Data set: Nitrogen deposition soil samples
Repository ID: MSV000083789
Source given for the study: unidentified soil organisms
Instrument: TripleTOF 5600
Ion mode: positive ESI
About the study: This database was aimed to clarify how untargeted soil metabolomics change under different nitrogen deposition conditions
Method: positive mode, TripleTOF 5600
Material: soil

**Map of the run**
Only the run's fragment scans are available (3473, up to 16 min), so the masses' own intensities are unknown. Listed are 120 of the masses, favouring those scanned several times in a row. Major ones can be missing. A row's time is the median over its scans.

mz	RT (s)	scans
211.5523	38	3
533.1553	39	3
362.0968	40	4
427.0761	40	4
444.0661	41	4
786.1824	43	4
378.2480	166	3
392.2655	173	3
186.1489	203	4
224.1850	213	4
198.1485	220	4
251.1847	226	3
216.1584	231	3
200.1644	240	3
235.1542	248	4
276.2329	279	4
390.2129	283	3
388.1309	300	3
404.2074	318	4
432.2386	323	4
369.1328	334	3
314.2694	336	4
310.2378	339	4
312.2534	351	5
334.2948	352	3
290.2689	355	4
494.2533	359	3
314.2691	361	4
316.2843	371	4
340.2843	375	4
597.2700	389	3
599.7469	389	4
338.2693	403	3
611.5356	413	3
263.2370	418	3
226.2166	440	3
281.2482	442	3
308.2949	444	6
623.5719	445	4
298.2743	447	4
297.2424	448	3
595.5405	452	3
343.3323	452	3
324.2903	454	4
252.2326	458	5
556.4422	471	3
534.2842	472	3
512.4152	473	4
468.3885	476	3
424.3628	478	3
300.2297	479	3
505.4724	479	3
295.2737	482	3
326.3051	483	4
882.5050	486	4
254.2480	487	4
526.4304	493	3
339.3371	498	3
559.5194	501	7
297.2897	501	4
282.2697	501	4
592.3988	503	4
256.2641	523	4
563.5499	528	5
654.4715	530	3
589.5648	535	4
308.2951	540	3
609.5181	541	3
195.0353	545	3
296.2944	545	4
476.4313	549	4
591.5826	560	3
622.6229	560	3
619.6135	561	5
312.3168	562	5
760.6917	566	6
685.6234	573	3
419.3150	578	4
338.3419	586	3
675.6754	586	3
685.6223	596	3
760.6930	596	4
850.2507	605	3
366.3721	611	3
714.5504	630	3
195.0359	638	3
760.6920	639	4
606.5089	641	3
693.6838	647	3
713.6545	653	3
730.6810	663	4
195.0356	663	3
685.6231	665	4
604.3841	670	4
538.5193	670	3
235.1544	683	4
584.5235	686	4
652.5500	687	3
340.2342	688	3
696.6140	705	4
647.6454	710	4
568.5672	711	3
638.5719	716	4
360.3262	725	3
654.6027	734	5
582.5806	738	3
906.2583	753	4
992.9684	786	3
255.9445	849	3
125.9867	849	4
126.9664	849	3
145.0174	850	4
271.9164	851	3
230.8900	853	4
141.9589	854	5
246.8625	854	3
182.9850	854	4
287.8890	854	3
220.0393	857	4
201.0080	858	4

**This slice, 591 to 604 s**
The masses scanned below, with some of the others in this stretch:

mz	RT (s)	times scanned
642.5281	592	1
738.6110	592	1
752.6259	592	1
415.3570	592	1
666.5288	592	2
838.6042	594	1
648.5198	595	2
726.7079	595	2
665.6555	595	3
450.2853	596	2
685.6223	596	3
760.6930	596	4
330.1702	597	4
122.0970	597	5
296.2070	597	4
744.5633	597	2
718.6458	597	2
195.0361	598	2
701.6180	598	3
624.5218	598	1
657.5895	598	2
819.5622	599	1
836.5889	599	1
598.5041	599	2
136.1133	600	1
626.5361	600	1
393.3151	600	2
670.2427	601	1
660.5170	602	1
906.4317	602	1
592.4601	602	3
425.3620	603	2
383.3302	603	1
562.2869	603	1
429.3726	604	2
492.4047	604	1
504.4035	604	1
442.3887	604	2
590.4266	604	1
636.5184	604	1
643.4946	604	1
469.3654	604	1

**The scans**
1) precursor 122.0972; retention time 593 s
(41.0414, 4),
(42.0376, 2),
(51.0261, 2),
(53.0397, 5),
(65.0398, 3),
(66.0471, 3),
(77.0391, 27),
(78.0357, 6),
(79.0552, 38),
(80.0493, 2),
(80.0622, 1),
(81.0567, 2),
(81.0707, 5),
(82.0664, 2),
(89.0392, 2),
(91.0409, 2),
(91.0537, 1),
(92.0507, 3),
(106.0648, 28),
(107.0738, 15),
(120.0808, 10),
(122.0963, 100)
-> Assigned product ions: 106.0648 C7H8N+, 81.0707 C6H9+, 80.0493 C5H6N+, 79.0552 C6H7+, 77.0391 C6H5+, 53.0397 C4H5+. C8H12N+; most likely C8H11N as [M+H]+. No structure assigned. Estimated probability 0.99.
Structure candidates for C8H11N [M+H]+, most likely first:
- 0.15 2,4,6-Trimethylpyridine, Cc1cc(C)nc(C)c1
- 0.06 2,3,6-trimethylpyridine, Cc1ccc(C)c(C)n1
- 0.04 2,3,5-Trimethylpyridine, Cc1cnc(C)c(C)c1
- 0.75 none of these

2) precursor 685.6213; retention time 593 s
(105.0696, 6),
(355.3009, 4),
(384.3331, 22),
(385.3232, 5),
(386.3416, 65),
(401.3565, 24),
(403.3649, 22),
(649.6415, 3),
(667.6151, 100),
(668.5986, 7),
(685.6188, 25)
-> Fragment formulas: 668.5986 C44H78NO3+, 667.6151 C44H79N2O2+, 386.3416 C26H44NO+, 385.3232 C25H41N2O+, 355.3009 C25H39O+, 105.0696 C8H9+. C44H81N2O3+; most likely C44H80N2O3 as [M+H]+. No structure assigned. Estimated probability 0.88.
Structure candidates for C44H80N2O3 [M+H]+, most likely first:
- 0.23 CCCCCCCCCCCCCCCCCC(=O)NCc1cccc(CNC(=O)CCCCCCCCCCC(O)CCCCCC)c1
- 0.03 CCCCCCCCCCCCCCCCCC(=O)NCc1cccc(CNC(=O)CCCCCCCCCCCCCCCCCO)c1 (in silico)
- 0.74 none of these

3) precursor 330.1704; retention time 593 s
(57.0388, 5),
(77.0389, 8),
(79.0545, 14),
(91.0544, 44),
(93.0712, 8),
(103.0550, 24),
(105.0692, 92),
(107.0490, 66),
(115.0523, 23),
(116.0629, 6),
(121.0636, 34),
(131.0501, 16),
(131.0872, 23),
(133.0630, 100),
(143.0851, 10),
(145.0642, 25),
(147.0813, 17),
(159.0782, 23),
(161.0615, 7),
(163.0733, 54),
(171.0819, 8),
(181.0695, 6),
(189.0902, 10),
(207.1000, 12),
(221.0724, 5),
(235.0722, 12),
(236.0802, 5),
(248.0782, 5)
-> Peaks explained: 145.0642 C10H9O+, 107.0490 C7H7O+, 105.0692 C8H9+, 91.0544 C7H7+. The ion is C19H24NO4+. Estimated probability 1.00.

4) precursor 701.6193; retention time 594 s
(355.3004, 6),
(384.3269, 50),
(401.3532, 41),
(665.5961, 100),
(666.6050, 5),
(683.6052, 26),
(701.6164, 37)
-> Neutral losses: 2 H2O to 665.5961. Assigned ions: 683.6052 C44H79N2O3+, 665.5961 C44H77N2O2+, 401.3532 C26H45N2O+, 384.3269 C26H42NO+. Tentatively CCCCCCC(O)CCCCCCCCCCC(=O)NCc1cccc(CNC(=O)CCCCCCCCCCC(O)CCCCCC)c1 or a related isomer (C44H80N2O4, [M+H]+). Estimated probability 0.55.

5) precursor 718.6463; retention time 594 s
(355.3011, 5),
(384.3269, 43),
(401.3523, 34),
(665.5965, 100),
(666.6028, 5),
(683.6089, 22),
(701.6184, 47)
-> Neutral losses: NH3 to 701.6184, H2O + NH3 to 683.6089. C44H84N3O4+; most likely C44H80N2O4 as [M+NH4]+. No structure assigned. Estimated probability 0.72.

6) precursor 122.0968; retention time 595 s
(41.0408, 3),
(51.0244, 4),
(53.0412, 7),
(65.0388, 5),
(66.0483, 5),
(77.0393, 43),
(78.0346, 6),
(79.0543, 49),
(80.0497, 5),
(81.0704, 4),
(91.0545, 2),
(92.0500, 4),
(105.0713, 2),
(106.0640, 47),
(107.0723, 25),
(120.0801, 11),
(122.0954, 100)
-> Fragment formulas: 79.0543 C6H7+, 77.0393 C6H5+. C8H12N+; most likely C8H11N as [M+H]+. No structure assigned. Estimated probability 0.99.
Structure candidates for C8H11N [M+H]+, most likely first:
- 0.15 2,4,6-Trimethylpyridine, Cc1cc(C)nc(C)c1
- 0.06 2,3,6-trimethylpyridine, Cc1ccc(C)c(C)n1
- 0.04 2,3,5-Trimethylpyridine, Cc1cnc(C)c(C)c1
- 0.75 none of these

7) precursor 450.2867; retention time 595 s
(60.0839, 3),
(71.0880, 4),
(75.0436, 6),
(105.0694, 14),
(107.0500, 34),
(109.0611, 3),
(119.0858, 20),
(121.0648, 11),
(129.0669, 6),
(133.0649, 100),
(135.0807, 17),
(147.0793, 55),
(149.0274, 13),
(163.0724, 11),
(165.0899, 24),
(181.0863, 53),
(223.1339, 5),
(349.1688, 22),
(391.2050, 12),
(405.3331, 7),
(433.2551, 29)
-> Assigned ions: 181.0863 C10H13O3+, 135.0807 C9H11O+, 133.0649 C9H9O+, 119.0858 C9H11+, 107.0500 C7H7O+, 105.0694 C8H9+. C25H40NO6+; most likely C25H36O6 as [M+NH4]+. No structure assigned. Estimated probability 0.98. Class: Benzene and substituted derivatives.

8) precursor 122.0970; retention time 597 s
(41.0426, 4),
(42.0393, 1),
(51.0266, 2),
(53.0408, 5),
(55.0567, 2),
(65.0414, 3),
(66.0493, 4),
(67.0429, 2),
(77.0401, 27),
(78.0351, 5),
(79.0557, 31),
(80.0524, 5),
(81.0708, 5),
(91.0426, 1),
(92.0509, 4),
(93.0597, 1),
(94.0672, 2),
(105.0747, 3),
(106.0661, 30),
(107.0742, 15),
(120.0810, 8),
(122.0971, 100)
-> Neutral losses: C2H7N to 77.0401. The ion is C8H12N+. This scan alone may not settle the call.

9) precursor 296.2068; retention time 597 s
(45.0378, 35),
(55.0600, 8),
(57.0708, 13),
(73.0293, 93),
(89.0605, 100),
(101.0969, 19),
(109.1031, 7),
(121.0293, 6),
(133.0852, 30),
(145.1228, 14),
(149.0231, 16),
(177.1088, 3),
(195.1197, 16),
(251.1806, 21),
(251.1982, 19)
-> C13H30NO6+; most likely C13H26O6 as [M+NH4]+. No structure assigned. Estimated probability 0.91.
Structure candidates for C13H26O6 [M+NH4]+, most likely first:
- 0.22 CCCCOCCOCCOCCOCCOC=O (in silico)
- 0.78 none of these

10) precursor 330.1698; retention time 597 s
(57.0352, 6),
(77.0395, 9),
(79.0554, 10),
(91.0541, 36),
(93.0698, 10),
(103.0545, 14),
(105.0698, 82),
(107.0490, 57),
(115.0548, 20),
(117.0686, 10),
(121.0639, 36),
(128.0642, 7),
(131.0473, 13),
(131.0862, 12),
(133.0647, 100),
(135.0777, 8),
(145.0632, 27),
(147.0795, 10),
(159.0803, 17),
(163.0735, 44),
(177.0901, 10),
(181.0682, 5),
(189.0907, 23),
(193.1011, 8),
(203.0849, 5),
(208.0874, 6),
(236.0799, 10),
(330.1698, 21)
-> Tentative: 2,2`-{Methylenebis[(4,1-phenylene)oxymethylene]}bis(oxirane) (C19H20O4, [M+NH4]+), c1cc(OCC2CO2)ccc1Cc1ccc(OCC2CO2)cc1, or a close isomer.

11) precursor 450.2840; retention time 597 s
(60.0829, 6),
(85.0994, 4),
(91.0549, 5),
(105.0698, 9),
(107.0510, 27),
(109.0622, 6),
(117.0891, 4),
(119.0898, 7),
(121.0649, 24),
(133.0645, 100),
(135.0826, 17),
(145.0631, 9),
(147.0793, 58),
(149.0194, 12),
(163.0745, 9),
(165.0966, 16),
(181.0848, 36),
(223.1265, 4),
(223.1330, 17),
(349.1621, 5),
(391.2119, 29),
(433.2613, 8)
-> Assigned product ions: 391.2119 C22H31O6+, 181.0848 C10H13O3+, 133.0645 C9H9O+. C25H40NO6+; most likely C25H36O6 as [M+NH4]+. No structure assigned. Estimated probability 0.97. Class: Benzene and substituted derivatives.

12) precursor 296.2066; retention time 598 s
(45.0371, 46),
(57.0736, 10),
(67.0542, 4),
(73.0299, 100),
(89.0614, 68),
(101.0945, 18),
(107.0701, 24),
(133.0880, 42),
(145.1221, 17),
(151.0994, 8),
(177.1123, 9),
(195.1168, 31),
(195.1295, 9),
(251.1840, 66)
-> Neutral losses: CH3NO to 251.1840. Low-mass fragments fit 107.0701 C4H11O3+. No formula scored well. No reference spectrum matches.

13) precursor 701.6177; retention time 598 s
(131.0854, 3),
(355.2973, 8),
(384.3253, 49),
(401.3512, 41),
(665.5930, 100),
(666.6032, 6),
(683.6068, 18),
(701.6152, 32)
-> Neutral losses: H2O to 683.6068. Peaks explained: 683.6068 C44H79N2O3+, 401.3512 C26H45N2O+, 384.3253 C26H42NO+. Tentative composition C44H81N2O4+. Estimated probability 0.83.

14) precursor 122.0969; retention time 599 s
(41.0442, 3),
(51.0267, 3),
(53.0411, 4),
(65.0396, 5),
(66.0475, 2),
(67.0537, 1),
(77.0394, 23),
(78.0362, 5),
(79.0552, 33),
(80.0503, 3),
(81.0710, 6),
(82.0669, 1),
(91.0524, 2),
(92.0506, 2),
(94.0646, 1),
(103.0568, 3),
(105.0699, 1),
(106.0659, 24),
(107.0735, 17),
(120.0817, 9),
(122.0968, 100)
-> Peaks explained: 106.0659 C7H8N+, 81.0710 C6H9+, 79.0552 C6H7+, 77.0394 C6H5+. C8H12N+; most likely C8H11N as [M+H]+. No structure assigned. Estimated probability 0.98.
Structure candidates for C8H11N [M+H]+, most likely first:
- 0.15 2,4,6-Trimethylpyridine, Cc1cc(C)nc(C)c1
- 0.06 2,3,6-trimethylpyridine, Cc1ccc(C)c(C)n1
- 0.04 2,3,5-Trimethylpyridine, Cc1cnc(C)c(C)c1
- 0.75 none of these

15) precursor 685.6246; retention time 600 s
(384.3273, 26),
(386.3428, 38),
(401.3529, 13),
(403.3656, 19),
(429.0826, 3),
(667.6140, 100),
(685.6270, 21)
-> Peaks explained: 667.6140 C44H79N2O2+, 401.3529 C26H45N2O+, 386.3428 C26H44NO+, 384.3273 C26H42NO+. C44H81N2O3+; most likely C44H80N2O3 as [M+H]+. No structure assigned. Estimated probability 0.88.
Structure candidates for C44H80N2O3 [M+H]+, most likely first:
- 0.23 CCCCCCCCCCCCCCCCCC(=O)NCc1cccc(CNC(=O)CCCCCCCCCCC(O)CCCCCC)c1
- 0.03 CCCCCCCCCCCCCCCCCC(=O)NCc1cccc(CNC(=O)CCCCCCCCCCCCCCCCCO)c1 (in silico)
- 0.74 none of these

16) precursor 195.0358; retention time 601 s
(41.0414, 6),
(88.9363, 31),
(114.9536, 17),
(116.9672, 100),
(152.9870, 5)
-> Likely inorganic or metal-containing ion. Estimated probability 0.80.

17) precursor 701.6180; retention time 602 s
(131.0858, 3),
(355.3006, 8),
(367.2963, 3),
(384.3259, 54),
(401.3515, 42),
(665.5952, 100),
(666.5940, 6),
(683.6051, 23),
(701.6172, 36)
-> Neutral losses: H2O to 683.6051, 2 H2O to 665.5952. Fragment formulas: 665.5952 C44H77N2O2+, 401.3515 C26H45N2O+, 384.3259 C26H42NO+. Tentatively CCCCCCC(O)CCCCCCCCCCC(=O)NCc1cccc(CNC(=O)CCCCCCCCCCC(O)CCCCCC)c1 or a related isomer (C44H80N2O4, [M+H]+). Estimated probability 0.55. Class: Fatty Acyls.

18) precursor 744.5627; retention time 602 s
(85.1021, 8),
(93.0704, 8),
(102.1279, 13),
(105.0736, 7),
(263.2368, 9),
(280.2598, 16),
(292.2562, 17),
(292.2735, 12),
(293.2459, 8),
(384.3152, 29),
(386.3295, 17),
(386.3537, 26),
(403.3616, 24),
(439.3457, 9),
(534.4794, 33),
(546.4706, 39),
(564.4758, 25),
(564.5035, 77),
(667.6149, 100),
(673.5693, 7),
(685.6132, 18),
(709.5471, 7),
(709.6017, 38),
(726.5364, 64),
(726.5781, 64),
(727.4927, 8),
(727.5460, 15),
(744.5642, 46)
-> Tentative composition C41H78NO10+. This scan alone may not settle the call.

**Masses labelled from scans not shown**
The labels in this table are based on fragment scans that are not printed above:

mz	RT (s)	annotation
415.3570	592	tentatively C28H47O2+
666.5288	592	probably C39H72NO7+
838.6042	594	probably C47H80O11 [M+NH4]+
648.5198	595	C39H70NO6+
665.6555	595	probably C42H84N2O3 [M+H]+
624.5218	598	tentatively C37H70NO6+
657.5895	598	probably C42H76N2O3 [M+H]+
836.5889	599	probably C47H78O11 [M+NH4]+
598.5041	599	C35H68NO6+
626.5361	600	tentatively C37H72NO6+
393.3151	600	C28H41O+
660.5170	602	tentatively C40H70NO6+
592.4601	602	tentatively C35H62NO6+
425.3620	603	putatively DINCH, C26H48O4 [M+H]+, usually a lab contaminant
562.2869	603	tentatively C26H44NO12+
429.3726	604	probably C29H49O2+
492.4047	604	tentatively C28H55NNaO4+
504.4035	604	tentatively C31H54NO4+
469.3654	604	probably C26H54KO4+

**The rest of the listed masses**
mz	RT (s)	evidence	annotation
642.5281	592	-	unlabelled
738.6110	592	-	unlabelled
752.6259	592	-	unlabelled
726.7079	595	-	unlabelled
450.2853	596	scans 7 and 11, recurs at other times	probably C25H36O6 [M+NH4]+ (perhaps background, or a peak's tail)
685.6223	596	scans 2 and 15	probably C44H80N2O3 [M+H]+
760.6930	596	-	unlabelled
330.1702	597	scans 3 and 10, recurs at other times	tentatively 2,2`-{Methylenebis[(4,1-phenylene)oxymethylene]}bis(oxirane) or an isomer, C19H20O4 [M+NH4]+, usually a lab contaminant (perhaps background, or a peak's tail)
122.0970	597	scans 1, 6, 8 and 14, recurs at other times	probably C8H11N [M+H]+ (perhaps background, or a peak's tail)
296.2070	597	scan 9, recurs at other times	probably C13H26O6 [M+NH4]+ (perhaps background, or a peak's tail)
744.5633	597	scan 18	tentatively C41H78NO10+
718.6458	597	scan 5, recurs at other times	probably C44H80N2O4 [M+NH4]+ (perhaps background, or a peak's tail)
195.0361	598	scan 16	probably an inorganic or metal-containing ion
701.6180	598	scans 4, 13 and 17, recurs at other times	tentatively CCCCCCC(O)CCCCCCCCCCC(=O)NCc1cccc(CNC(=O)CCCCCCCCCCC(O)CCCCCC)c1 or an isomer, C44H80N2O4 [M+H]+, usually a lab contaminant (perhaps background, or a peak's tail)
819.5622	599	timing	probably [M+H]+ of the molecule that gives 836.5889 (C47H78O11)
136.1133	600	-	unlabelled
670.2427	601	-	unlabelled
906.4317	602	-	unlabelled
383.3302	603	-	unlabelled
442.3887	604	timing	probably [M+NH4]+ of the molecule that gives 425.3620 (putatively DINCH), usually a lab contaminant
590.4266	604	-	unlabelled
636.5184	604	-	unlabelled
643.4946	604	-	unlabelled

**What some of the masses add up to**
- At 599 s, 2 masses probably come from one molecule, C47H78O11: 836.5889 [M+NH4]+ and 819.5622 [M+H]+.
- At 603 s, 2 masses probably come from one molecule, putatively DINCH (C26H48O4), usually a lab contaminant: 425.3620 [M+H]+ and 442.3887 [M+NH4]+.